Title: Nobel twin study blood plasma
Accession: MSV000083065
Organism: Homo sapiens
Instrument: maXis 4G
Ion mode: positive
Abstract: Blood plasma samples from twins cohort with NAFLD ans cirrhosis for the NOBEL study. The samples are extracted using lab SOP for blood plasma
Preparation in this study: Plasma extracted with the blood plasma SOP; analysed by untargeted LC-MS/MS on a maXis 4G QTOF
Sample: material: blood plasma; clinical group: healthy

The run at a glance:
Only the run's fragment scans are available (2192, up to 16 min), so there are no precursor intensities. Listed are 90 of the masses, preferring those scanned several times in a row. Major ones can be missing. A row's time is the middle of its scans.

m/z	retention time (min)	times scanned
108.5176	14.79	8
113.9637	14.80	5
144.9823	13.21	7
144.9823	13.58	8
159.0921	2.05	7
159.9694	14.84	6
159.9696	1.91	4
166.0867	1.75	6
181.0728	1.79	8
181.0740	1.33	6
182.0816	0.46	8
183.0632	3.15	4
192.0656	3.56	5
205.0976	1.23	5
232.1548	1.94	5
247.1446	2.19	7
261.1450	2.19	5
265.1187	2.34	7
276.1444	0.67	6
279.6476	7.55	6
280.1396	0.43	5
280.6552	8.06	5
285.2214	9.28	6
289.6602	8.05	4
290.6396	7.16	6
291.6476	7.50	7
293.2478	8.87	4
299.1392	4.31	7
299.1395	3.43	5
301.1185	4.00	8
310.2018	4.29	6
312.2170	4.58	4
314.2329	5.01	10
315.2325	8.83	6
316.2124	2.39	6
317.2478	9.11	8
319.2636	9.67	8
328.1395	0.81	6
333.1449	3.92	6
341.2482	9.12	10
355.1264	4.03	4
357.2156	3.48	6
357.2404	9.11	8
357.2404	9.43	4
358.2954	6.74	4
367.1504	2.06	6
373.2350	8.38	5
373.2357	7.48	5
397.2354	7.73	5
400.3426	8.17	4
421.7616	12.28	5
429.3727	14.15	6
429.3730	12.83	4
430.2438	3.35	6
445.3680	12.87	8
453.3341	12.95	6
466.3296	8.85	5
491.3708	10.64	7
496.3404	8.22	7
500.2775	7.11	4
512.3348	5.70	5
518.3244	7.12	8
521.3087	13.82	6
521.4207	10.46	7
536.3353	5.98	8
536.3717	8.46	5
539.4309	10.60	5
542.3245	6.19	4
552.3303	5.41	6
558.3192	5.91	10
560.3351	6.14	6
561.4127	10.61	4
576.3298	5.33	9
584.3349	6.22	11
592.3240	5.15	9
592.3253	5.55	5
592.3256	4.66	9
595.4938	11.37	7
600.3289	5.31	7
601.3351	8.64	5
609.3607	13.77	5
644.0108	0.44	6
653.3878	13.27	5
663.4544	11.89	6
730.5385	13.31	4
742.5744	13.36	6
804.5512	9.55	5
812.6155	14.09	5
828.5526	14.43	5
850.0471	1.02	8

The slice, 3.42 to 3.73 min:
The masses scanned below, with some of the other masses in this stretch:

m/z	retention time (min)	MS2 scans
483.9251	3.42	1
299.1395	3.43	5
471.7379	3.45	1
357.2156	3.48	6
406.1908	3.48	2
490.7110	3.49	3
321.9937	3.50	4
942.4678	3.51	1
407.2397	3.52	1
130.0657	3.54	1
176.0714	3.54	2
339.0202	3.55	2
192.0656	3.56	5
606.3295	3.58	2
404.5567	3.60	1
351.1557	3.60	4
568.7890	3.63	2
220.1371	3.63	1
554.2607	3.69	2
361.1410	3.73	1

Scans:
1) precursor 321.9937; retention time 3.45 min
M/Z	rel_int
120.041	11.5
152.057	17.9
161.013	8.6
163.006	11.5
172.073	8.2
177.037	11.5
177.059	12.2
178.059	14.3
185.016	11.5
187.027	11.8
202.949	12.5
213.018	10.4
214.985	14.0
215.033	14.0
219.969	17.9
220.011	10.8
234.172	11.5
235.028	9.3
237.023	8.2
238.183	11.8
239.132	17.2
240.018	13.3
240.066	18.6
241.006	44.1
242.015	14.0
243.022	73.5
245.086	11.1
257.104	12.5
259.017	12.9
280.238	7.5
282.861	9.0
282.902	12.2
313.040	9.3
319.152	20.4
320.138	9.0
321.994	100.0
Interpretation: Ion formula probably C14H9ClNO4S+.

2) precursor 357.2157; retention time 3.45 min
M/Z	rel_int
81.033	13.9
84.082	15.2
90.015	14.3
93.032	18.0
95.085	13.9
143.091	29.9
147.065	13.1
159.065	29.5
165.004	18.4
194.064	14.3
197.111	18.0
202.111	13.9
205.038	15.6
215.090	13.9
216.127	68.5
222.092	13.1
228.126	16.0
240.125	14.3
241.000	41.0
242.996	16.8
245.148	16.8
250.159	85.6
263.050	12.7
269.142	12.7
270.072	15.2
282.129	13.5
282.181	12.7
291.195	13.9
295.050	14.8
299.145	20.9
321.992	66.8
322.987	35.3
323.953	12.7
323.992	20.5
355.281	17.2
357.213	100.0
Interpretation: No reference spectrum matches. No formula scored well. Small ions: 147.065 C6H11O4+, 95.085 C7H11+, 81.033 C5H5O+.

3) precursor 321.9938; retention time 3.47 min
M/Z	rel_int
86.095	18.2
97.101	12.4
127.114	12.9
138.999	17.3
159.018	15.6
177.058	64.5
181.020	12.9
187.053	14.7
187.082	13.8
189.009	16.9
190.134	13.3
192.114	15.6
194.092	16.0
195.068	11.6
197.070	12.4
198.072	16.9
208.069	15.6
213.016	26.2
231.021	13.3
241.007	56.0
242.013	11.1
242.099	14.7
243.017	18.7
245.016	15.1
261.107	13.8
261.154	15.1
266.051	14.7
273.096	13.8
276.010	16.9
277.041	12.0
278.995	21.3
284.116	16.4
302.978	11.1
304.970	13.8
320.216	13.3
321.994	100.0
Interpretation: Ion formula probably C14H9ClNO4S+.

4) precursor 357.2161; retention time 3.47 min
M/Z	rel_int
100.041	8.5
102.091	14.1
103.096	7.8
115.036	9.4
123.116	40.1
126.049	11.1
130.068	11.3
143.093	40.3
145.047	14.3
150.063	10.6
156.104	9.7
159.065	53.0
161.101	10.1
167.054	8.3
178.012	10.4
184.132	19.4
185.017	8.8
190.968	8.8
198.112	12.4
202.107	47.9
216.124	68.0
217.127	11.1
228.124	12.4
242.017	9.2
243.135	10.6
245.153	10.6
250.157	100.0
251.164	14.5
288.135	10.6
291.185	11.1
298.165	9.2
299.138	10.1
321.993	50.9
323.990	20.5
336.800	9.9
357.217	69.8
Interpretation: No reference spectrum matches. No formula scored well. Small ions: 123.116 C9H15+, 102.091 C5H12NO+.

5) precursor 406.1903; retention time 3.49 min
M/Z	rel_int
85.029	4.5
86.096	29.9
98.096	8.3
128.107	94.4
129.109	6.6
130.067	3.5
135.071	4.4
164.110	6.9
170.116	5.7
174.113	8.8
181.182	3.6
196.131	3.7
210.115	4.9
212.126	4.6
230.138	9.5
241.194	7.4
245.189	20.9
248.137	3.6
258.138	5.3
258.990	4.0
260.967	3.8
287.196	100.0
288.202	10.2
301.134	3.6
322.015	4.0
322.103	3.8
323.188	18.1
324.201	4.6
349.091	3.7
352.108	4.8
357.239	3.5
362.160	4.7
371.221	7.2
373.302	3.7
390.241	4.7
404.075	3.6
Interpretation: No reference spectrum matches. No formula scored well. Small ions: 174.113 C8H16NO3+, 128.107 C7H14NO+, 86.096 C5H12N+. Possible markers: 86.096 (leucine or isoleucine immonium).

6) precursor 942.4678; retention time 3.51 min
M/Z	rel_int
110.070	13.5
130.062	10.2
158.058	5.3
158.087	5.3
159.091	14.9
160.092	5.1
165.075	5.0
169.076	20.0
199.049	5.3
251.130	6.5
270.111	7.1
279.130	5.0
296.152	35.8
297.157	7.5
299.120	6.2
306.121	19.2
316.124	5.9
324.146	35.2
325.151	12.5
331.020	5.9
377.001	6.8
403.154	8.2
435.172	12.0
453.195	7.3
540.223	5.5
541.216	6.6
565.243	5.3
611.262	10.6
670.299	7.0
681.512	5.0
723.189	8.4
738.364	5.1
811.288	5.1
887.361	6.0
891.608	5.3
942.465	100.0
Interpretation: Ion formula probably C43H64N11O13+. (p = 0.53).
Peak assignments: 159.091 = C10H11N2+; 165.075 = C6H13O5+; 169.076 = C11H9N2+; 199.049 = C9H5N5O+•; 251.130 = C15H15N4+; 270.111 = C12H12N7O+; 279.130 = C9H19N4O6+; 296.152 = C16H18N5O+; 299.120 = C8H19N4O8+; 316.124 = C10H22NO10+; 324.146 = C17H18N5O2+; 670.299 = C34H44N3O11+; 738.364 = C40H48N7O7+; 942.465 = precursor
Chance of each structure for C43H63N11O13 [M+H]+: CC(C)CC(NC(=O)C(CC(C)C)NC(=O)C(CO)NC(=O)C(C)NC(=O)C(CO)NC(=O)C(CCC(=O)O)NC(=O)C(Cc1c[nH]c2ccccc12)NC(=O)C(N)Cc1cnc[nH]1)C(=O)O, p=32%; other, p=68%

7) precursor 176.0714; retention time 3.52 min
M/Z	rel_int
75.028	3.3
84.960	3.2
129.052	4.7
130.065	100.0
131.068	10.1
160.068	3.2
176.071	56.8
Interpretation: C10H10NO2+; most likely C10H9NO2 as [M+H]+. No structure assigned. A better scan would help confirm this. (p = 0.90).
Peak assignments: 130.065 = C9H8N+; 176.071 = precursor

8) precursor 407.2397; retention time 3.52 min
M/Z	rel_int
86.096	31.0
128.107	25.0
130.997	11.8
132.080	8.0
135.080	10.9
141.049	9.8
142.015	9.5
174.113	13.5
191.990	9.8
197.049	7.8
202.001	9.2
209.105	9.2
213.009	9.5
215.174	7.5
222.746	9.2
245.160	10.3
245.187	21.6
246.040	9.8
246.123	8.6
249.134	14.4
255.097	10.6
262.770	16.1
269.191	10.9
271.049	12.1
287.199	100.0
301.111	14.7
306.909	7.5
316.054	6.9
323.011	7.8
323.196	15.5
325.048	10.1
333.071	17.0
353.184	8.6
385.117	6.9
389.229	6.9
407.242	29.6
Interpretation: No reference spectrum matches. No formula scored well. Mass differences fit C6H10O5 to 245.187. Small ions: 174.113 C8H16NO3+, 128.107 C7H14NO+.

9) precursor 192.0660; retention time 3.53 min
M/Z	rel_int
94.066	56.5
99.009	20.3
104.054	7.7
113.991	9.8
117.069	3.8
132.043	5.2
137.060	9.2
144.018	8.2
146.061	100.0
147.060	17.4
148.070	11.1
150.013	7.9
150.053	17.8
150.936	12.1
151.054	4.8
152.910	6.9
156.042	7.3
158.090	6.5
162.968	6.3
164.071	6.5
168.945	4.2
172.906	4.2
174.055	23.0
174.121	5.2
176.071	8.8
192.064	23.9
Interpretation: C10H10NO3+; most likely C10H9NO3 as [M+H]+. No structure assigned. A better scan would help confirm this. (p = 0.76).
Peak assignments: 94.066 = C6H8N+; 137.060 = C8H9O2+; 146.061 = C9H8NO+; 164.071 = C9H10NO2+; 174.055 = C10H8NO2+; 192.064 = precursor
Chance of each structure for C10H9NO3 [M+H]+: (2-oxo-2,3-dihydro-1H-indol-3-yl)acetic acid, O=C(O)CC1C(O)=Nc2ccccc21, p=8%; 2-oxo-1,2,3,4-tetrahydroquinoline-4-carboxylic acid, O=C(O)C1CC(O)=Nc2ccccc21, p=3%; other, p=89%

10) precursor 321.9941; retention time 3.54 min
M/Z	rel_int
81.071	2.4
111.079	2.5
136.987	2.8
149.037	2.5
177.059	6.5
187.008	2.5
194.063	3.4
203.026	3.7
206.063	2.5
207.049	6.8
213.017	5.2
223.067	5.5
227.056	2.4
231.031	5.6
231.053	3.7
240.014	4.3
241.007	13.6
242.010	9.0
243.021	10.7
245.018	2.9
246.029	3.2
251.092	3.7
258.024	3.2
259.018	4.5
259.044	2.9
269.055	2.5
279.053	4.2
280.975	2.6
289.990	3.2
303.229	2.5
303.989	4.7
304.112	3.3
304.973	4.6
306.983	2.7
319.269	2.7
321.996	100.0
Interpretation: Ion formula probably C14H9ClNO4S+.

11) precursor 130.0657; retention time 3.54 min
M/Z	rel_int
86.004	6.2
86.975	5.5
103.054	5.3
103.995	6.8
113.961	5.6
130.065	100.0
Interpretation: Ion formula probably C9H8N+. A better scan would help confirm this.

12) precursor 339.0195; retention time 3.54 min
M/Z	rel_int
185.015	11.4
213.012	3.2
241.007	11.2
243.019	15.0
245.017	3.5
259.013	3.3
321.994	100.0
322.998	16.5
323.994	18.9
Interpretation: chlorthalidone, NS(=O)(=O)c1cc(C2(O)NC(=O)c3ccccc32)ccc1Cl or a close isomer (C14H11ClN2O4S, [M+H]+). (p = 0.97). Class: Isoindoles and derivatives.
Peak assignments: 321.994 = C14H9ClNO4S+
Chance of each structure for C14H11ClN2O4S [M+H]+: chlorthalidone, NS(=O)(=O)c1cc(C2(O)NC(=O)c3ccccc32)ccc1Cl, p=34%; 2-(4-chloro-3-sulfamoylbenzoyl)benzamide, NC(=O)c1ccccc1C(=O)c1ccc(Cl)c(S(N)(=O)=O)c1 (in silico), p=5%; other, p=61%

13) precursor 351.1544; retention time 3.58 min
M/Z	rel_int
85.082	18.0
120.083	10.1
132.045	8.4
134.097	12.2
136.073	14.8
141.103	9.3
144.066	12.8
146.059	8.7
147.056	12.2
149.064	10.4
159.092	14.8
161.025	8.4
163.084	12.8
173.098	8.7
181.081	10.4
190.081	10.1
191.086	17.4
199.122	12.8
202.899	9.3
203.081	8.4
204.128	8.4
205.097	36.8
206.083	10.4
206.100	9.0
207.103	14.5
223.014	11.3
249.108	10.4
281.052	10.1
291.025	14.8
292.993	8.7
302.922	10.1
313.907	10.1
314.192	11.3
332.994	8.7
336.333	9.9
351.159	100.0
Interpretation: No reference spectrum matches. No formula scored well. Mass differences fit C6H10O4 to 205.097. Small ions: 159.092 C10H11N2+, 144.066 C6H10NO3+, 134.097 C9H12N+. Possible markers: 159.092 (tryptophan immonium).

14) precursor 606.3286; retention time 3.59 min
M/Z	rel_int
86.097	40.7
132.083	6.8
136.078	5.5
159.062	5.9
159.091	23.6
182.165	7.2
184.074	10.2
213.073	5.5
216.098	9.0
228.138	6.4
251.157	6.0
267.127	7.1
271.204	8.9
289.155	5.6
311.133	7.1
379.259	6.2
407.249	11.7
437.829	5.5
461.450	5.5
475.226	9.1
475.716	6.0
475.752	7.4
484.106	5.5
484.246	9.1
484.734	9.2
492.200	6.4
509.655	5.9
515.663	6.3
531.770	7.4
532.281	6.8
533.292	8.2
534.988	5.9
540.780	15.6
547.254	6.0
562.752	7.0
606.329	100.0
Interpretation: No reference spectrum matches. No formula scored well. Mass differences fit C3H9N to 547.254. Small ions: 159.091 C10H11N2+. Possible markers: 159.091 (tryptophan immonium).

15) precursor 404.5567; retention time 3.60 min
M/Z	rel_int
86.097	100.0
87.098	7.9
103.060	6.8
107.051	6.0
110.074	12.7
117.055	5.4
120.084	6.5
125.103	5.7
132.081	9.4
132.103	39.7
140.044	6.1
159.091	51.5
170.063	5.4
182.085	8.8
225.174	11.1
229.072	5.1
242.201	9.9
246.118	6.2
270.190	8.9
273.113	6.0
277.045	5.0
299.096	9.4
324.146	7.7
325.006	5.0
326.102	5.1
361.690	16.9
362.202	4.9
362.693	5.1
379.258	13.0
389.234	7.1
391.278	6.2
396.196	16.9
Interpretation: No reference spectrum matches. No formula scored well. Small ions: 159.091 C10H11N2+, 132.081 C9H10N+, 117.055 C5H9O3+, 86.097 C5H12N+. Possible markers: 159.091 (tryptophan immonium), 86.097 (leucine or isoleucine immonium).

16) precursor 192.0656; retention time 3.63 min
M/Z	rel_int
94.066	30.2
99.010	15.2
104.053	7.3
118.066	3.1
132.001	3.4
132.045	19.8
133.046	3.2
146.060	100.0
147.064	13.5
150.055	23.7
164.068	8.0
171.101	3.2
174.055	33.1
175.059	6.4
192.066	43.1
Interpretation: C10H10NO3+; most likely C10H9NO3 as [M+H]+. No structure assigned. (p = 0.86).
Peak assignments: 94.066 = C6H8N+; 132.045 = C8H6NO+; 146.060 = C9H8NO+; 150.055 = C8H8NO2+; 174.055 = C10H8NO2+; 192.066 = precursor

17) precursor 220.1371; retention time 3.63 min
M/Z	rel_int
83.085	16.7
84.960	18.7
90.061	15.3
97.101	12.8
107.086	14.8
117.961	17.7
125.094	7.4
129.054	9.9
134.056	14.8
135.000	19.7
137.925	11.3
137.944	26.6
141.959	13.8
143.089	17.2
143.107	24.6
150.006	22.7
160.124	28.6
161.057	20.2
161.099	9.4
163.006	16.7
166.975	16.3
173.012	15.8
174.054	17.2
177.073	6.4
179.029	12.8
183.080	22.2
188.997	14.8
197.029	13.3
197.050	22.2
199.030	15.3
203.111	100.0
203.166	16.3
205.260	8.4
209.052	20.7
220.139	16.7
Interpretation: Ion formula probably C10H22NO2S+. A better scan would help confirm this. Some main peaks are unassigned, so the spectrum may be mixed.

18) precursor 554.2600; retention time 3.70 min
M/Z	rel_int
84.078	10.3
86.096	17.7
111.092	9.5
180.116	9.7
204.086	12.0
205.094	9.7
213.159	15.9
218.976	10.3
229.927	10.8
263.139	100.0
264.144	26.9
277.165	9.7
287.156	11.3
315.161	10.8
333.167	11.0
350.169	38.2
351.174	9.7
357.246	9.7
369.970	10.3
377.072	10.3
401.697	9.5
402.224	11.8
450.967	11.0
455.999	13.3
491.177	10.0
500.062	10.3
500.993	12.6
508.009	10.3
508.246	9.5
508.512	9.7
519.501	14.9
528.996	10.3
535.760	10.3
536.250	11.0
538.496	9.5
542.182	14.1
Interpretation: Composition C28H36N5O7+; not identified further. A better scan would help confirm this.

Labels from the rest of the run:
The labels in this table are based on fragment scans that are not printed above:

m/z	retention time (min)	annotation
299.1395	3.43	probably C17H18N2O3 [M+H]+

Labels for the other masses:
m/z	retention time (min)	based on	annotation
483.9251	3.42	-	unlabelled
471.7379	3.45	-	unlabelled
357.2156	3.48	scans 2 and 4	unlabelled
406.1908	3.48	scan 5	unlabelled
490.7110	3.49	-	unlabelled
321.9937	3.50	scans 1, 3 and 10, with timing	probably [M+H-NH3]+ of the molecule that gives 339.0202 (chlorthalidone or an isomer)
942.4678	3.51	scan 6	tentatively C43H64N11O13+
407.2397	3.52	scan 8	unlabelled
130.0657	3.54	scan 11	tentatively C9H8N+
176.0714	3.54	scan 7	probably C10H9NO2 [M+H]+
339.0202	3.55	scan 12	chlorthalidone or an isomer, C14H11ClN2O4S [M+H]+
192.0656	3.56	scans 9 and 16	probably C10H9NO3 [M+H]+
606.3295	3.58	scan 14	unlabelled
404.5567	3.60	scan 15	unlabelled
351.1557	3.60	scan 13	unlabelled
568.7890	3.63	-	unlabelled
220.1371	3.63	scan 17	tentatively C10H22NO2S+ (the spectrum may be mixed)
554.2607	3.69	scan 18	probably C28H36N5O7+
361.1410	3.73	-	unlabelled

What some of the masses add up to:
- At 3.55 min, 2 masses probably come from one molecule, chlorthalidone or an isomer (C14H11ClN2O4S): 339.0202 [M+H]+ and 321.9937 [M+H-NH3]+.